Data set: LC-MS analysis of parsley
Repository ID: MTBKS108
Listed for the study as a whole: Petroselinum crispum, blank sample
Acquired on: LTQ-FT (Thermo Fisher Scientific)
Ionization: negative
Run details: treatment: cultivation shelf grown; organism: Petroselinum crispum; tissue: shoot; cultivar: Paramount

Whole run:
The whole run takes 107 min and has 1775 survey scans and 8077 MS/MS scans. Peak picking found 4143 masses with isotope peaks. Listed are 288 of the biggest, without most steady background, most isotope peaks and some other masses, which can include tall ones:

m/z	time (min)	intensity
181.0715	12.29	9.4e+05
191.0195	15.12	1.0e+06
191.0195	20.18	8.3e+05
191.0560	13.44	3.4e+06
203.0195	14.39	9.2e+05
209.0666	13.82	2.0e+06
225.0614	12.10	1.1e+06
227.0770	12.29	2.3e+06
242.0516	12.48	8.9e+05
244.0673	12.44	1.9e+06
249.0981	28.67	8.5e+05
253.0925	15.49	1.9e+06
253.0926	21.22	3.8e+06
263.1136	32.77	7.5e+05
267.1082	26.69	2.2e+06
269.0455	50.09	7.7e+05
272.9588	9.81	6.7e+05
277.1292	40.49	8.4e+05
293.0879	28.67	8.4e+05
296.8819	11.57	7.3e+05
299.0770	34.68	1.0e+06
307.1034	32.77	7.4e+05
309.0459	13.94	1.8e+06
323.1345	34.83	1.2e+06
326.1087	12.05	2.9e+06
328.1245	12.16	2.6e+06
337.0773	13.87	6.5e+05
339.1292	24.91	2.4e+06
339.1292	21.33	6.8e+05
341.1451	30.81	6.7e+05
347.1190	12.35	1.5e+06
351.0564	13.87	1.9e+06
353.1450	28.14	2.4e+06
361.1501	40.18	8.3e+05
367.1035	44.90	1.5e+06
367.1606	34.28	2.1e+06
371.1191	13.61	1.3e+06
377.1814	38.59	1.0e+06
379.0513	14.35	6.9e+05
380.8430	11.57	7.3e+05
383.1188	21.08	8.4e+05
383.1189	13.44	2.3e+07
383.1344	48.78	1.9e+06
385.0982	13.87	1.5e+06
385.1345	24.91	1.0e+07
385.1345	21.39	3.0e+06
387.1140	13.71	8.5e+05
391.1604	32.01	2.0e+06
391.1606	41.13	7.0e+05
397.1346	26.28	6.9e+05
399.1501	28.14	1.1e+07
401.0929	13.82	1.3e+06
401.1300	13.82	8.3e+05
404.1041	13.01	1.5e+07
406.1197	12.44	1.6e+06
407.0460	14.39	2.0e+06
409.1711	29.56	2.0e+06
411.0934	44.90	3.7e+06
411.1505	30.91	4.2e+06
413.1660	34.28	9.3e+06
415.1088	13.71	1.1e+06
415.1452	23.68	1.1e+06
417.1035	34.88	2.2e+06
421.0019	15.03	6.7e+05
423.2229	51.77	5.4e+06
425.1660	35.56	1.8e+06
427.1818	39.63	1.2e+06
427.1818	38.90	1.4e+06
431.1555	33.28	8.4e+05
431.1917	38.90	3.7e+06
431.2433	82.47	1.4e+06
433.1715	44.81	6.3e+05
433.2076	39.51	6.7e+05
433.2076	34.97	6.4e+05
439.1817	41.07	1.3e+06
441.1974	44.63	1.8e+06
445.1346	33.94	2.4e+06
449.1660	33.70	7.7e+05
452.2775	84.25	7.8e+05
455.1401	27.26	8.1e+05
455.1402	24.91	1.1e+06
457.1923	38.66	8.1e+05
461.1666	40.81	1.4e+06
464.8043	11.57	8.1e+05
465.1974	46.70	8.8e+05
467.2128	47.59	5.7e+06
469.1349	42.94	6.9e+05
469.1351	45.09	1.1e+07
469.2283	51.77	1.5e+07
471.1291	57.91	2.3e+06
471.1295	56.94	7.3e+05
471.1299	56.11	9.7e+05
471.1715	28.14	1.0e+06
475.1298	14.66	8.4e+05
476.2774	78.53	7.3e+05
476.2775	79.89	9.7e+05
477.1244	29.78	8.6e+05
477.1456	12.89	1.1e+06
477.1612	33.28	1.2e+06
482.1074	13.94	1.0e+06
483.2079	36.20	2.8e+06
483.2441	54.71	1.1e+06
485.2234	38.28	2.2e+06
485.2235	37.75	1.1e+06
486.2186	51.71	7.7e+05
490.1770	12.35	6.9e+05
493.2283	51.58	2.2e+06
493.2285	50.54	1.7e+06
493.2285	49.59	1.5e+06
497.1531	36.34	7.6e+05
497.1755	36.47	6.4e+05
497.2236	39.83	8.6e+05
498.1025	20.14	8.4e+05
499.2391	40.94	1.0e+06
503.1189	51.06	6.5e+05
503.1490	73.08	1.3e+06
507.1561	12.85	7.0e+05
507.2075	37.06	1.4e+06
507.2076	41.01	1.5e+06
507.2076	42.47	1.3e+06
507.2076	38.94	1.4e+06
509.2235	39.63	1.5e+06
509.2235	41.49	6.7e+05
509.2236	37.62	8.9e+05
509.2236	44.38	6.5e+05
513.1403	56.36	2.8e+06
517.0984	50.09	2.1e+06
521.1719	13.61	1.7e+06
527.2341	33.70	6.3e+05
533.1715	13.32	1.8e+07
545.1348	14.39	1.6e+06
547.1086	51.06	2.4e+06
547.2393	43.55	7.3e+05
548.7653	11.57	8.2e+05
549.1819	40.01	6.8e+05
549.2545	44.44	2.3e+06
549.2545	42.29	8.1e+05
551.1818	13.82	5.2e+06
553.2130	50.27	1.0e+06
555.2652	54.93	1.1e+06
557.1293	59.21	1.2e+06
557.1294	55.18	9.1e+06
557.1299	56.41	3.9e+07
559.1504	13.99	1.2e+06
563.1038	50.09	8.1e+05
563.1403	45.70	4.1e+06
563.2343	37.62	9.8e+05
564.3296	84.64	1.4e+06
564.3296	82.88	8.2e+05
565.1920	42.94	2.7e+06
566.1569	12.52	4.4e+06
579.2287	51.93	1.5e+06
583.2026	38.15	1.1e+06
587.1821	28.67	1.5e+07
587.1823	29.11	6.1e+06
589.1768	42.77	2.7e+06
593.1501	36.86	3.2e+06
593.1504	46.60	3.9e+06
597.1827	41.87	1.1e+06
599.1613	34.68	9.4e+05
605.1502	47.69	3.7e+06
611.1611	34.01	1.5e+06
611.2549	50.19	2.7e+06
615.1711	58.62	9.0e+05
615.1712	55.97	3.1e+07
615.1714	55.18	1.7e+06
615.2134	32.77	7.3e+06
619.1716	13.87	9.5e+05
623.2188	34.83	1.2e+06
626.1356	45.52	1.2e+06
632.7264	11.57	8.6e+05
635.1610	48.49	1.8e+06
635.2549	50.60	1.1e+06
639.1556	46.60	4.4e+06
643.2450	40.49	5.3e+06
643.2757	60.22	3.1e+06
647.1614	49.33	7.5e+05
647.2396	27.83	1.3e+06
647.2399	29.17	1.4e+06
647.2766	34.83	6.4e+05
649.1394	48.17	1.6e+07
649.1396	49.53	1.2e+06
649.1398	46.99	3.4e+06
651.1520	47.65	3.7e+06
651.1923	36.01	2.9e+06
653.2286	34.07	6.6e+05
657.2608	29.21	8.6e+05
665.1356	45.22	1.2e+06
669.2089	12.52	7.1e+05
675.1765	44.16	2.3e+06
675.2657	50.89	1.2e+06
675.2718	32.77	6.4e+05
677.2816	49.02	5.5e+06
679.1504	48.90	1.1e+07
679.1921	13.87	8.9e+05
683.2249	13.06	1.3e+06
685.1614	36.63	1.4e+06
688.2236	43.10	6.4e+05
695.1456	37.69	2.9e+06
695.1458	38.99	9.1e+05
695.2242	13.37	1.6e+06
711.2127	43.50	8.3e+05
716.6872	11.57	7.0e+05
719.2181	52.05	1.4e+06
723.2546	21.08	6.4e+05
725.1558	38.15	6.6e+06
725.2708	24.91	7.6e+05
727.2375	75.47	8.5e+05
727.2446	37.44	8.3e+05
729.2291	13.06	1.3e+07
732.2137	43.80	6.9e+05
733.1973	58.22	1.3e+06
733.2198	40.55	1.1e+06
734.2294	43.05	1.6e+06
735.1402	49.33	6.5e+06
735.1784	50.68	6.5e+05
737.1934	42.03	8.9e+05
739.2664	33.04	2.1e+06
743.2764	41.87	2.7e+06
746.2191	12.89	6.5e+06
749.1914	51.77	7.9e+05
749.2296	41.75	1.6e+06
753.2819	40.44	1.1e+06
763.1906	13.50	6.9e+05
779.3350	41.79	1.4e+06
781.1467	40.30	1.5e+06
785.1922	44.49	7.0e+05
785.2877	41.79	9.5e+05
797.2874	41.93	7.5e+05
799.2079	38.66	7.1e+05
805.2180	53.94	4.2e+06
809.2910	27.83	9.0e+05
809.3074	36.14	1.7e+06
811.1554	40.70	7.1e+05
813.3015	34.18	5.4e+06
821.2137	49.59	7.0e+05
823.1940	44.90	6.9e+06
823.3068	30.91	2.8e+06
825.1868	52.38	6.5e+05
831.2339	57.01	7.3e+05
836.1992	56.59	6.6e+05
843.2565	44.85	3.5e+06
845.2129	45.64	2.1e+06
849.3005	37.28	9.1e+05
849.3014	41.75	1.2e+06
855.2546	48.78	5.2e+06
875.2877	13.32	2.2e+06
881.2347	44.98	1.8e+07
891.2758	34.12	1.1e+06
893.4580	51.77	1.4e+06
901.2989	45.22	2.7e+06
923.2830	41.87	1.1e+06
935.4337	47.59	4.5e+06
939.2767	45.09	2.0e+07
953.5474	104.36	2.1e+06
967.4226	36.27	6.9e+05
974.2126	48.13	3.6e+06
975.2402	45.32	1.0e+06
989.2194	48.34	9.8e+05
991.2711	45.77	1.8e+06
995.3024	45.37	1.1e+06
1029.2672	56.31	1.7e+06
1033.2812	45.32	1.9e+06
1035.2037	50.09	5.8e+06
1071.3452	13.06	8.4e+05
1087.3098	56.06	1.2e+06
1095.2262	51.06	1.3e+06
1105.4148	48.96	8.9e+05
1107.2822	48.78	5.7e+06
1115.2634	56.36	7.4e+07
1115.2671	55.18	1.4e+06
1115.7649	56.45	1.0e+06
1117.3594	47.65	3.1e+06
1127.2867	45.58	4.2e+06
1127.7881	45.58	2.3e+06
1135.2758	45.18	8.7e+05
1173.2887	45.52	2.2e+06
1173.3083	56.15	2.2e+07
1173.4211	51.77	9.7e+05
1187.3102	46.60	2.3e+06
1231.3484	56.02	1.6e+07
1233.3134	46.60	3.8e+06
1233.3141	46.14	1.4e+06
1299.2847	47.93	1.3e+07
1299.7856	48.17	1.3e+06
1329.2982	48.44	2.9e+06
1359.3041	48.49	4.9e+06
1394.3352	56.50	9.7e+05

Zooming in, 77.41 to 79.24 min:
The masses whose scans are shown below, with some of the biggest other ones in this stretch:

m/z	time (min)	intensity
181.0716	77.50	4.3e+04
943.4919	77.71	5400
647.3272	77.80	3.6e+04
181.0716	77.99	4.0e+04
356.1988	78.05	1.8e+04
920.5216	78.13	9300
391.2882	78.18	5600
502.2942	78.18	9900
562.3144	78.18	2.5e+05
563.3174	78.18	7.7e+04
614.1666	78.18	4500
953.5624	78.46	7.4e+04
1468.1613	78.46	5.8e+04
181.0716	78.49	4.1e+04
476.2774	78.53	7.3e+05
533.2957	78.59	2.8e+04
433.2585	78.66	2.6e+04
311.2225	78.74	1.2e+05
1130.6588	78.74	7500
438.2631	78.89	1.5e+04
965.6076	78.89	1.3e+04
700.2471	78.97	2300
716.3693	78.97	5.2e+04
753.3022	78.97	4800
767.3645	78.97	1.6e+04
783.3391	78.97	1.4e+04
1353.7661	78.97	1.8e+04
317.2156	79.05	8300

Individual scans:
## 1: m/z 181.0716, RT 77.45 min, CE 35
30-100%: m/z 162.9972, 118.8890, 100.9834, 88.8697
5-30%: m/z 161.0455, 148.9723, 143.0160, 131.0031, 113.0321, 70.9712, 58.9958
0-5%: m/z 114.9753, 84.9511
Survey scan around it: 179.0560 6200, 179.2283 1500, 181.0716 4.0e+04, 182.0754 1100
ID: Tentative composition C6H13O6-. Much of the strong signal is not assigned to this ion.

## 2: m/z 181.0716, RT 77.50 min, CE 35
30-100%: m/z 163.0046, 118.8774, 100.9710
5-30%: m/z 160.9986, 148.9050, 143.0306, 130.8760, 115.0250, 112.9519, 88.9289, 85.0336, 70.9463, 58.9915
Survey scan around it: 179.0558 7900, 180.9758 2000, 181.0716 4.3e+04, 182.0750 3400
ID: Tentative composition C6H13O6-. This scan alone may not settle the call. Much of the strong signal is not assigned to this ion.

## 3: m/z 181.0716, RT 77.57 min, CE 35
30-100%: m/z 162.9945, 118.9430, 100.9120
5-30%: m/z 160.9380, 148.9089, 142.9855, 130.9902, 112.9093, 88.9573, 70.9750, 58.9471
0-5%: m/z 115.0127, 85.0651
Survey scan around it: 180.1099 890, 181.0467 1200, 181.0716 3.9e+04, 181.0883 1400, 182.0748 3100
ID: Tentative composition C6H13O6-. Much of the strong signal is not assigned to this ion.

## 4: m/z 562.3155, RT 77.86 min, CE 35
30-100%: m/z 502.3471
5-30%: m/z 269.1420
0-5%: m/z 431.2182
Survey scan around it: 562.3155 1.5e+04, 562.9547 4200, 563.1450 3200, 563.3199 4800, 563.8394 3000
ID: Tentative composition C27H49NO9P-. This scan alone may not settle the call. Much of the strong signal is not assigned to this ion.

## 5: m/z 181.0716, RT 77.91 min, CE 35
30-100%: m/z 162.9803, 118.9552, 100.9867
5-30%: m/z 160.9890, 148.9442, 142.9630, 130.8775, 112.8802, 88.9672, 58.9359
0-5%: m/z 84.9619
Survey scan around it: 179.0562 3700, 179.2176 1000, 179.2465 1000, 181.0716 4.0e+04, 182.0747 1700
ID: Tentative composition C6H13O6-. This scan alone may not settle the call. Much of the strong signal is not assigned to this ion.

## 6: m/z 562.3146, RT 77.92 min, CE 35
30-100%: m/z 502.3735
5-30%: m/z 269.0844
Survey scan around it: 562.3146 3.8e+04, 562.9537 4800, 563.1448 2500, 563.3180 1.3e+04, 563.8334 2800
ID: Tentative composition C27H49NO9P-. This scan alone may not settle the call. Much of the strong signal is not assigned to this ion.

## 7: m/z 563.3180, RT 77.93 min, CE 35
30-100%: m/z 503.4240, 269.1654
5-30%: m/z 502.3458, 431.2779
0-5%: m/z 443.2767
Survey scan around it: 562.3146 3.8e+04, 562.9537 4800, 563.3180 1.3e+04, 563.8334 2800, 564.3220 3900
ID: Tentative composition C27H49NO9P-. What was isolated is the M+1 isotope of that ion.

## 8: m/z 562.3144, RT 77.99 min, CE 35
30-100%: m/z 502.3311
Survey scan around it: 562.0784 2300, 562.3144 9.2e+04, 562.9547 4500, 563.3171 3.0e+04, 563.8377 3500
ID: Tentative composition C27H49NO9P-. This scan alone may not settle the call.

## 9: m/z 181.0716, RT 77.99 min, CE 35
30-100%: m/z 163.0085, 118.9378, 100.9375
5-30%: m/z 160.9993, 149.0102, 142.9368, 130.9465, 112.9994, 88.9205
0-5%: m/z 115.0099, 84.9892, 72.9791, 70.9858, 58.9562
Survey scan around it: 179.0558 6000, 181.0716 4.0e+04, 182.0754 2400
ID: Tentative composition C6H13O6-. Much of the strong signal is not assigned to this ion.

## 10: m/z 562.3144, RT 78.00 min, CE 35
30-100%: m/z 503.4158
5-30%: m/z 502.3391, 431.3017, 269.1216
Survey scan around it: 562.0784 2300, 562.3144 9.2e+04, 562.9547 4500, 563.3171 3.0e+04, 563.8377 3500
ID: Tentative composition C27H49NO9P-. Much of the strong signal is not assigned to this ion.

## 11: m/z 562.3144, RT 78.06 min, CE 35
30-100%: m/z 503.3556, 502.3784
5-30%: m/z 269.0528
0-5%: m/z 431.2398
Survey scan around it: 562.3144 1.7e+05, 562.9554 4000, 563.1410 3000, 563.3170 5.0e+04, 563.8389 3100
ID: Tentative composition C27H49NO9P-. This scan alone may not settle the call. Much of the strong signal is not assigned to this ion.

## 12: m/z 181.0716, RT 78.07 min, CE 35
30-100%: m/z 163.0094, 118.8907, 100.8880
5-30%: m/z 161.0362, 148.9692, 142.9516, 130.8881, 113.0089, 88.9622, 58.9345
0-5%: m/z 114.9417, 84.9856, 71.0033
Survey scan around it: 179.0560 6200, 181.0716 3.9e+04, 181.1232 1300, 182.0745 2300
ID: Tentative composition C6H13O6-. Much of the strong signal is not assigned to this ion.

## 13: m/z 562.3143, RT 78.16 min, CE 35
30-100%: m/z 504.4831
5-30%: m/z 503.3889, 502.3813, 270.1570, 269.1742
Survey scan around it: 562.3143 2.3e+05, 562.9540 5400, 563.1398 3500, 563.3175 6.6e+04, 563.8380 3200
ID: Tentative composition C27H49NO9P-. This scan alone may not settle the call. Much of the strong signal is not assigned to this ion.

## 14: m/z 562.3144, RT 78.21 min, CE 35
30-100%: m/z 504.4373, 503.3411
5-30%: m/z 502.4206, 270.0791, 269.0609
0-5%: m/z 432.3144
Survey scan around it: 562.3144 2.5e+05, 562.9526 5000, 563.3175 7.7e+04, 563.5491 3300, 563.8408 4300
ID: Tentative composition C27H49NO9P-. This scan alone may not settle the call. Much of the strong signal is not assigned to this ion.

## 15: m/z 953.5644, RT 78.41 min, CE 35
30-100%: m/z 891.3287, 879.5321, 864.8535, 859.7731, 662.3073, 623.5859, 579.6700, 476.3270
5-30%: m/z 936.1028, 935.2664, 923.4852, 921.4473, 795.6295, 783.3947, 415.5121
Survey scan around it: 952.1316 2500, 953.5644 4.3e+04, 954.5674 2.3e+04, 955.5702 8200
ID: Tentative composition C46H87N2O14P2-. This ion alone may not settle the call.

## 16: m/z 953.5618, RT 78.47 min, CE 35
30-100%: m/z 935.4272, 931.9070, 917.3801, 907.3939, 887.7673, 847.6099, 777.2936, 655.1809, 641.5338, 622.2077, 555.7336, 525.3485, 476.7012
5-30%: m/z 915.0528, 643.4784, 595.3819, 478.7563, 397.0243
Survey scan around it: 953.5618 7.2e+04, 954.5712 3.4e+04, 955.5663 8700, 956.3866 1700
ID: Tentative composition C46H87N2O14P2-. This ion alone may not settle the call. Much of the strong signal is not assigned to this ion.

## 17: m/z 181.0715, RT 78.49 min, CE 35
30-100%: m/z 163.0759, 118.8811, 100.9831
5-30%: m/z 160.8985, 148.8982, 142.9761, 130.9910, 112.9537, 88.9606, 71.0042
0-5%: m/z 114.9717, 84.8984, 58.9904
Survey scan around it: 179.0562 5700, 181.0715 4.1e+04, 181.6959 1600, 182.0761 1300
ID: Tentative composition C6H13O6-. Much of the strong signal is not assigned to this ion.

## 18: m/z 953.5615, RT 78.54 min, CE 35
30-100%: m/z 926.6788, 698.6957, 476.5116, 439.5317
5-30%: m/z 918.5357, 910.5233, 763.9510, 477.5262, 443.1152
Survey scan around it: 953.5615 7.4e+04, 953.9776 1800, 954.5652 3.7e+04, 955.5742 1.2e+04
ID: Tentative composition C46H87N2O14P2-. This ion alone may not settle the call.

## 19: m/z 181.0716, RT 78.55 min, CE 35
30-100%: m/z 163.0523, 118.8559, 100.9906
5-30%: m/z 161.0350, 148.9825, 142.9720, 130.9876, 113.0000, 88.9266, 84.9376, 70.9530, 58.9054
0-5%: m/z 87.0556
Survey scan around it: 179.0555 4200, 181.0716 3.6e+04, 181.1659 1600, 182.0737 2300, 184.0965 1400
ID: Tentative composition C6H13O6-. Much of the strong signal is not assigned to this ion.

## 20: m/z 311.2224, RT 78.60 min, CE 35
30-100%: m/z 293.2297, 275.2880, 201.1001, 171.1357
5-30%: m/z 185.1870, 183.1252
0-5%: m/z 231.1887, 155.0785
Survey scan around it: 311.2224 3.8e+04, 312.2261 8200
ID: Tentative composition C18H31O4-. Much of the strong signal is not assigned to this ion.

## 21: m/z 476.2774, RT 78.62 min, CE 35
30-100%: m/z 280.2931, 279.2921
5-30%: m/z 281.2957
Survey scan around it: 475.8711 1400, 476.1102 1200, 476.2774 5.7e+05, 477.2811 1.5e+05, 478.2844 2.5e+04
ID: The ion is C23H43NO7P-. This scan alone may not settle the call. Much of the strong signal is not assigned to this ion.

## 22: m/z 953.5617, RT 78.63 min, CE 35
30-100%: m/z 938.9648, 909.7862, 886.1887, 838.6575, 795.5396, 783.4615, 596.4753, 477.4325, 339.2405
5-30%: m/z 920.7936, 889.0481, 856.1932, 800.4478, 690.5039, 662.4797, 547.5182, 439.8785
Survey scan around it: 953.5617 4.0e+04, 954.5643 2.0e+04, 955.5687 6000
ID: Tentative composition C46H87N2O14P2-. This ion alone may not settle the call. Much of the strong signal is not assigned to this ion.

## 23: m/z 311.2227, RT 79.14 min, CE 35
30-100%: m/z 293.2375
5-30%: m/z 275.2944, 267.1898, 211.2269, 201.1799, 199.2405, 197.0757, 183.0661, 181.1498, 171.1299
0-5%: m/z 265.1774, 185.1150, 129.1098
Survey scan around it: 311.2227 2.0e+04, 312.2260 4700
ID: Tentative composition C18H31O4-. Much of the strong signal is not assigned to this ion.

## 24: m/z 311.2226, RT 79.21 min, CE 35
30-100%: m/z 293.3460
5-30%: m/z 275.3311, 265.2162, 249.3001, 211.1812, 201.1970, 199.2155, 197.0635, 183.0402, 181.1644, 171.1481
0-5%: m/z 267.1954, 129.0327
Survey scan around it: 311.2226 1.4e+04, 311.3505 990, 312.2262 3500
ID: Tentative composition C18H31O4-. Much of the strong signal is not assigned to this ion.

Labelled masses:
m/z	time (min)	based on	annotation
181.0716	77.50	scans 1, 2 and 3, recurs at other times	tentatively C6H13O6- (the spectrum may be mixed) (perhaps background, or a peak's tail)
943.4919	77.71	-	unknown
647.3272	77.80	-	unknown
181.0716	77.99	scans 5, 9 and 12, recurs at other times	tentatively C6H13O6- (the spectrum may be mixed) (perhaps background, or a peak's tail)
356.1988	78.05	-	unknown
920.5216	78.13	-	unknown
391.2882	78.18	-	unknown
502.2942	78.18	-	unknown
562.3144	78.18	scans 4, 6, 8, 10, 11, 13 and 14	tentatively C27H49NO9P- (the spectrum may be mixed)
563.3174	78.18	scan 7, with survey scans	probably an isotope peak of 562.3144
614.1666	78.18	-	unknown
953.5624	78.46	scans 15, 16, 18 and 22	tentatively C46H87N2O14P2-
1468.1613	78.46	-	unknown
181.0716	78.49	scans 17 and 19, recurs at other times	tentatively C6H13O6- (the spectrum may be mixed) (perhaps background, or a peak's tail)
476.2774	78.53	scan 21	probably C23H43NO7P- (the spectrum may be mixed)
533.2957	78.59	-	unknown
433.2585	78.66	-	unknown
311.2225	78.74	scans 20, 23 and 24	tentatively C18H31O4- (the spectrum may be mixed)
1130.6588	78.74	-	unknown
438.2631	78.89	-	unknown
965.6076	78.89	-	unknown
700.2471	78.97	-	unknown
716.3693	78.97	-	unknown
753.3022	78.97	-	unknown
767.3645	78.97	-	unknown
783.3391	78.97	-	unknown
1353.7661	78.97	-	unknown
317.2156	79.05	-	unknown